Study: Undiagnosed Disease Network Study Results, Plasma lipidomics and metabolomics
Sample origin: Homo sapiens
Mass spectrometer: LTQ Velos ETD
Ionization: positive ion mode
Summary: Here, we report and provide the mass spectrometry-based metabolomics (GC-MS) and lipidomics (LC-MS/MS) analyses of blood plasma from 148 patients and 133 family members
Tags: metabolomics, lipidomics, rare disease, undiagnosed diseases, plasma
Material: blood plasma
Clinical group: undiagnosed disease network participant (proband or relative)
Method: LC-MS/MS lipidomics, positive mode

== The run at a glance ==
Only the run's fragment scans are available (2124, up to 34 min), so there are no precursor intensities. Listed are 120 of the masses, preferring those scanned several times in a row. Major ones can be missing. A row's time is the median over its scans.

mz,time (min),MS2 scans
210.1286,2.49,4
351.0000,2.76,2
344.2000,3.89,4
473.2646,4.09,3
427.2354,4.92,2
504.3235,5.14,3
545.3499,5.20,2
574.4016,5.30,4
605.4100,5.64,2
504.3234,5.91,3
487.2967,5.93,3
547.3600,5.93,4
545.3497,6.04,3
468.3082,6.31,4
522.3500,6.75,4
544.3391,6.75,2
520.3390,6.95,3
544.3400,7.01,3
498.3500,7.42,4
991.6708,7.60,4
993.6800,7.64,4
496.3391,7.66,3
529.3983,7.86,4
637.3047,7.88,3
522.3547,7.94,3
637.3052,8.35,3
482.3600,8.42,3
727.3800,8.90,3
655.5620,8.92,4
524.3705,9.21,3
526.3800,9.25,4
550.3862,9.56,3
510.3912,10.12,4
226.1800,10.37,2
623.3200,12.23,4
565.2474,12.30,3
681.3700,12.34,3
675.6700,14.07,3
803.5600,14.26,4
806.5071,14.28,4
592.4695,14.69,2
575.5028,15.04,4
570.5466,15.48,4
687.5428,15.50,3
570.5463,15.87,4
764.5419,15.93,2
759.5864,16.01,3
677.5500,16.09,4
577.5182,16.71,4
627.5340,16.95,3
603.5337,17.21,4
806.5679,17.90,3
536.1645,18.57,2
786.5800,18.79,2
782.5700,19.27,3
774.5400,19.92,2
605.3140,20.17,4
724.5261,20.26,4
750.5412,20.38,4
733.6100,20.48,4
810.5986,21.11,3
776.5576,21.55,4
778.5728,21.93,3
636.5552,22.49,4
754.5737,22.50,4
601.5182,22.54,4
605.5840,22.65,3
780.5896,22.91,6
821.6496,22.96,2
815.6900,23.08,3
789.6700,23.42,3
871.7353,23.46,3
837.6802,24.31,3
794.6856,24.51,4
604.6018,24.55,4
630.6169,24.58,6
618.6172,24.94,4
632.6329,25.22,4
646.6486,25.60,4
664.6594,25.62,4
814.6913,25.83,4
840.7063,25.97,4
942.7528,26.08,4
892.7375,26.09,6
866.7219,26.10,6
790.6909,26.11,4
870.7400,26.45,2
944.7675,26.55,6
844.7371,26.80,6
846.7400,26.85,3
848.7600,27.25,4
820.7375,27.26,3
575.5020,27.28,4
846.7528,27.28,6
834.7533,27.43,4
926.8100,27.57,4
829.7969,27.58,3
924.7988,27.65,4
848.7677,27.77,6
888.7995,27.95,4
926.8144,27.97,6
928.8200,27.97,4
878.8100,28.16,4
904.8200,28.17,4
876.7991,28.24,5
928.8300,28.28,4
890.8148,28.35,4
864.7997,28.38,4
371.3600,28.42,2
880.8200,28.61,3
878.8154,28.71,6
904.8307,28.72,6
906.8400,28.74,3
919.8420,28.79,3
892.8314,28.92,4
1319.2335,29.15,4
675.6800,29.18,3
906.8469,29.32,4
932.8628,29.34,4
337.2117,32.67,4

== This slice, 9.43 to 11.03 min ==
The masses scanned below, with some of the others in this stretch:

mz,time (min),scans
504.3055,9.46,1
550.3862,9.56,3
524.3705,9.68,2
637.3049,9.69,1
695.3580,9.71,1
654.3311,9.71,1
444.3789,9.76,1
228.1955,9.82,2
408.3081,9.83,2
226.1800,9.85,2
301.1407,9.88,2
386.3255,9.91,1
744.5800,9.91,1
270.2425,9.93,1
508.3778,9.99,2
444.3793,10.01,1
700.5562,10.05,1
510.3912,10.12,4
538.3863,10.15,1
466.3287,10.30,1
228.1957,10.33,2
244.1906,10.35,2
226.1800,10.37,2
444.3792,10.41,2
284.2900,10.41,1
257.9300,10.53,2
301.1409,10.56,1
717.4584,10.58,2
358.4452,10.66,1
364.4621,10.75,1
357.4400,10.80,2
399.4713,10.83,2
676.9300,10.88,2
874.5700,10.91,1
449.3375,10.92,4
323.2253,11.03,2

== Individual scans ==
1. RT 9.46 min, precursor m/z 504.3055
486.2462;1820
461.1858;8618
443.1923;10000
The ion is C23H48NNaO7P+. A better scan would help confirm this. Much of the strong signal is not assigned to this ion.

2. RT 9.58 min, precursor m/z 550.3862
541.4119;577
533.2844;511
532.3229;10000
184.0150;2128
Tentative composition C28H57NO7P+. Much of the strong signal is not assigned to this ion.

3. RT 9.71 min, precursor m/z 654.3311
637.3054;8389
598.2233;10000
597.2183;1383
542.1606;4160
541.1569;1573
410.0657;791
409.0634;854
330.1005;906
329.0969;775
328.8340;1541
Tentative composition C33H54NO8P2+. This spectrum alone may not be enough to confirm it. Much of the strong signal is not assigned to this ion.

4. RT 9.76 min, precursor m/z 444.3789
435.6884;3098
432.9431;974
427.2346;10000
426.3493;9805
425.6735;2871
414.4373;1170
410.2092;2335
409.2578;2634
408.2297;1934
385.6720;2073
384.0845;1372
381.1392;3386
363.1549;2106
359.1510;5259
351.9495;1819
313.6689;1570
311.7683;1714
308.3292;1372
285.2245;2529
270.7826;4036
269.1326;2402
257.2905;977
Tentative composition C24H50N3O4+. A better scan would help confirm this. Much of the strong signal is not assigned to this ion.

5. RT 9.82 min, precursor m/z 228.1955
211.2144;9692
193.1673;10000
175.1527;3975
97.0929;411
Tentative composition C13H26NO2+. A better scan would help confirm this. Much of the strong signal is not assigned to this ion.

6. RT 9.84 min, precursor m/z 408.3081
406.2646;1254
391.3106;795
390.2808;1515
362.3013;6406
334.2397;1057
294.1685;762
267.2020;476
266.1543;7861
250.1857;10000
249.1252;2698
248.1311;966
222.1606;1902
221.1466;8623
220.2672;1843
Tentative composition C22H43NNaO4+. This ion alone may not settle the call. Much of the strong signal is not assigned to this ion.

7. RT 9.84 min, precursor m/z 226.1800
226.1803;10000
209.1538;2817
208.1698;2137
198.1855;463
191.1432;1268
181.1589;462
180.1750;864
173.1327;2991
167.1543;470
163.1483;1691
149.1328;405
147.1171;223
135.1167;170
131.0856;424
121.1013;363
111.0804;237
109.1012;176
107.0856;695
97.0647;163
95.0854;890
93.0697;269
The ion is C13H24NO2+. Estimated probability 1.00.
Annotated peaks: 226.1803: C13H24NO2+ (precursor) | 209.1538: C13H21O2+ (NH3 lost) | 208.1698: C13H22NO+ (H2O lost) | 198.1855: C12H24NO+ (CO lost) | 191.1432: C13H19O+ (H2O + NH3 lost) | 181.1589: C12H21O+ (CH3NO lost) | 180.1750: C12H22N+ (CH2O2 lost) | 173.1327: C13H17+ (2 H2O + NH3 lost) | 163.1483: C12H19+ (CH5NO2 lost) | 149.1328: C11H17+ (C2H7NO2 lost) | 147.1171: C11H15+ | 135.1167: C10H15+ (C3H9NO2 lost) | 131.0856: C10H11+ | 121.1013: C9H13+ | 111.0804: C7H11O+ | 109.1012: C8H13+ | 107.0856: C8H11+ | 97.0647: C6H9O+ | 95.0854: C7H11+ | 93.0697: C7H9+

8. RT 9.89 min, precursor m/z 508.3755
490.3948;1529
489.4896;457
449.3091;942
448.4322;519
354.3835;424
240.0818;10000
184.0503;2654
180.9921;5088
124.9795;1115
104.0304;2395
Tentative formulas, best first: C26H55NO6P+, score 0.30.

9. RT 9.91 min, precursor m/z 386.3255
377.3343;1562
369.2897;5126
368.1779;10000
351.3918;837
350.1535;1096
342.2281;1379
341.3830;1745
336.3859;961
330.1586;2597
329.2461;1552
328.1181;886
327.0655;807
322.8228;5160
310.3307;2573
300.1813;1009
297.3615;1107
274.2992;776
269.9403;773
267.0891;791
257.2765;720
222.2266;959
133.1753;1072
Tentative composition C22H44NO4+. Much of the strong signal is not assigned to this ion.

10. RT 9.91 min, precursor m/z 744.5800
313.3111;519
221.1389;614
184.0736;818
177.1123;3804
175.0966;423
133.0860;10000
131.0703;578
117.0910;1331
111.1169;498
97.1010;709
[M+NH4]+ of C38H78O12; a weak lead is CCCCCCCCCCCCCCCCOCCOCCOCCOCCOCCOCCOCCOCCOCCOCCOCCO or something close to it. Estimated probability 0.62. Likely class: Organooxygen compounds.
Annotated peaks: 313.3111: C20H41O2+ | 221.1389: C10H21O5+ | 177.1123: C8H17O4+ | 175.0966: C8H15O4+ | 133.0860: C6H13O3+ | 131.0703: C6H11O3+ | 117.0910: C6H13O2+ | 111.1169: C8H15+ | 97.1010: C7H13+

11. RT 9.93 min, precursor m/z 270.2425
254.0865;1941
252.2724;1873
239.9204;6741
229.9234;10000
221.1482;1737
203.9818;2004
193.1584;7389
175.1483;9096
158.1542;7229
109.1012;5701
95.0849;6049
The ion is C16H32NO2+. A better scan would help confirm this. Estimated probability 0.97.
Annotated peaks: 193.1584: C13H21O+ | 175.1483: C13H19+ | 158.1542: C9H20NO+ | 109.1012: C8H13+ | 95.0849: C7H11+

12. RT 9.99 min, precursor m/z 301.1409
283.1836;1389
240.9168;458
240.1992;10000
Tentative composition C16H22NaO4+. A better scan would help confirm this. Much of the strong signal is not assigned to this ion.

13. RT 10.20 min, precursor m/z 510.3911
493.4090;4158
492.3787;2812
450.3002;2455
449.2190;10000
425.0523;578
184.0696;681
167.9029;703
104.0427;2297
Tentative composition C26H57NO6P+. Much of the strong signal is not assigned to this ion.

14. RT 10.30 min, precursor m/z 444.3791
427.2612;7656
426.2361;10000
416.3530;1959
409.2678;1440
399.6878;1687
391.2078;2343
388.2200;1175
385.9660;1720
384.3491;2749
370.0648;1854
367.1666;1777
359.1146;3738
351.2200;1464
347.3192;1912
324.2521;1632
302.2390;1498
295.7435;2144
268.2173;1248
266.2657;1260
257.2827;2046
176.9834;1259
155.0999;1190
Reads as siloxane background ion. A better scan would help confirm this. Estimated probability 0.93.

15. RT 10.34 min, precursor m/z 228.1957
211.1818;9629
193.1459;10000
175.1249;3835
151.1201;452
The ion is C13H26NO2+. A better scan would help confirm this. Much of the strong signal is not assigned to this ion.

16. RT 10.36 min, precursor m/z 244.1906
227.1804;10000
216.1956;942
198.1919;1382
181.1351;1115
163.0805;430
The ion is C13H26NO3+. A better scan would help confirm this. Much of the strong signal is not assigned to this ion.

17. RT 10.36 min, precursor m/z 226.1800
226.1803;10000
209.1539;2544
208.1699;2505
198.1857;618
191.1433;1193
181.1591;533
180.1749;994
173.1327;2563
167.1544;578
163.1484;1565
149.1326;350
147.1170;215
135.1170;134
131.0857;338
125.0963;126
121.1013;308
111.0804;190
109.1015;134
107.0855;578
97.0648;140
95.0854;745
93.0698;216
The ion is C13H24NO2+. Estimated probability 1.00.
Annotated peaks: 226.1803: C13H24NO2+ (precursor) | 209.1539: C13H21O2+ (NH3 lost) | 208.1699: C13H22NO+ (H2O lost) | 198.1857: C12H24NO+ (CO lost) | 191.1433: C13H19O+ (H2O + NH3 lost) | 181.1591: C12H21O+ (CH3NO lost) | 180.1749: C12H22N+ (CH2O2 lost) | 173.1327: C13H17+ (2 H2O + NH3 lost) | 163.1484: C12H19+ (CH5NO2 lost) | 149.1326: C11H17+ (C2H7NO2 lost) | 147.1170: C11H15+ | 135.1170: C10H15+ (C3H9NO2 lost) | 131.0857: C10H11+ | 125.0963: C8H13O+ | 121.1013: C9H13+ | 111.0804: C7H11O+ | 109.1015: C8H13+ | 107.0855: C8H11+ | 97.0648: C6H9O+ | 95.0854: C7H11+ | 93.0698: C7H9+

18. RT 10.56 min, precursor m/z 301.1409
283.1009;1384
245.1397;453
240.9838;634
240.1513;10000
The ion is C16H22NaO4+. This ion alone may not settle the call. Much of the strong signal is not assigned to this ion.

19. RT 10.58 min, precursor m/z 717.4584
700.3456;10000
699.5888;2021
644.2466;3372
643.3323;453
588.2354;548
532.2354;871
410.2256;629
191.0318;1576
Tentative composition C42H61N4O6+. A better scan would help confirm this. Much of the strong signal is not assigned to this ion.

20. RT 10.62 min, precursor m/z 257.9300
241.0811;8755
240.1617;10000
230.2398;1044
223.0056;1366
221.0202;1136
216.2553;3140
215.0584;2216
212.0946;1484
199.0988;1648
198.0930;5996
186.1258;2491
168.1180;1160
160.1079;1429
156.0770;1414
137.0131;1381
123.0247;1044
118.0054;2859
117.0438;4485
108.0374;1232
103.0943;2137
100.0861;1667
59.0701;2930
Not annotated.

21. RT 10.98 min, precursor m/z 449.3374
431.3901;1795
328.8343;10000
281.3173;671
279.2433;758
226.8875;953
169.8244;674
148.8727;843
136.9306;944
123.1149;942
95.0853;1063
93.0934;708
Tentative composition C26H45N2O4+. A better scan would help confirm this.

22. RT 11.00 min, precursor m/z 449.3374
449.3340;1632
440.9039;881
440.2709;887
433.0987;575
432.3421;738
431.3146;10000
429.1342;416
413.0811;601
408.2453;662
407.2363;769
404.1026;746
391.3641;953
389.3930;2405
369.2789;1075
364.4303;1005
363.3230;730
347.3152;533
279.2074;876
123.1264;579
Tentative composition C26H45N2O4+. A better scan would help confirm this. Much of the strong signal is not assigned to this ion.

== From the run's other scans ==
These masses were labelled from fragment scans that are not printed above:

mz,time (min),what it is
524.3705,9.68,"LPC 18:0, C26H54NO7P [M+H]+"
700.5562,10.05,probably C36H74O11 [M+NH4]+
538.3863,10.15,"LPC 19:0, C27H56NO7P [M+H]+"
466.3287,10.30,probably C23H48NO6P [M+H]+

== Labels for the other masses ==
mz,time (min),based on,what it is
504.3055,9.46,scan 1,probably C23H48NNaO7P+ (the spectrum may be mixed)
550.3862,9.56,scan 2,tentatively C28H57NO7P+ (the spectrum may be mixed)
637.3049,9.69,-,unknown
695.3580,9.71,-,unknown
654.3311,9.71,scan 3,tentatively C33H54NO8P2+ (the spectrum may be mixed)
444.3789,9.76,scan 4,tentatively C24H50N3O4+ (the spectrum may be mixed)
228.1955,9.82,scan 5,tentatively C13H26NO2+ (the spectrum may be mixed)
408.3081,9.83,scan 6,tentatively C22H43NNaO4+ (the spectrum may be mixed)
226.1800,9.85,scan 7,C13H24NO2+
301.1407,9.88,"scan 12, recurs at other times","tentatively C16H22NaO4+ (the spectrum may be mixed) (perhaps background, or a peak's tail)"
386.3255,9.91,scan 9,tentatively C22H44NO4+ (the spectrum may be mixed)
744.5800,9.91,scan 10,"tentatively CCCCCCCCCCCCCCCCOCCOCCOCCOCCOCCOCCOCCOCCOCCOCCOCCO or an isomer, C38H78O12 [M+NH4]+, usually a lab contaminant"
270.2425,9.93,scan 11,probably C16H32NO2+
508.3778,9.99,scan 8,unknown
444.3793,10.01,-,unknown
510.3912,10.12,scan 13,tentatively C26H57NO6P+ (the spectrum may be mixed)
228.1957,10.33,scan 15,probably C13H26NO2+ (the spectrum may be mixed)
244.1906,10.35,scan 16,probably C13H26NO3+ (the spectrum may be mixed)
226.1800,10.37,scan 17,C13H24NO2+
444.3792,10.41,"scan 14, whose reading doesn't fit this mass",unknown
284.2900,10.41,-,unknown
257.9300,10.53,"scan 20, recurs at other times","unknown (perhaps background, or a peak's tail)"
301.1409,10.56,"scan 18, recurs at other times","probably C16H22NaO4+ (the spectrum may be mixed) (perhaps background, or a peak's tail)"
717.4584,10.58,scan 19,tentatively C42H61N4O6+ (the spectrum may be mixed)
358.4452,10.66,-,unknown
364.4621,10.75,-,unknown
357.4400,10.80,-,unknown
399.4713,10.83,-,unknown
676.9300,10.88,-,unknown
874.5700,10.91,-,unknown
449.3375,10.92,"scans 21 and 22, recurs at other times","tentatively C26H45N2O4+ (perhaps background, or a peak's tail)"
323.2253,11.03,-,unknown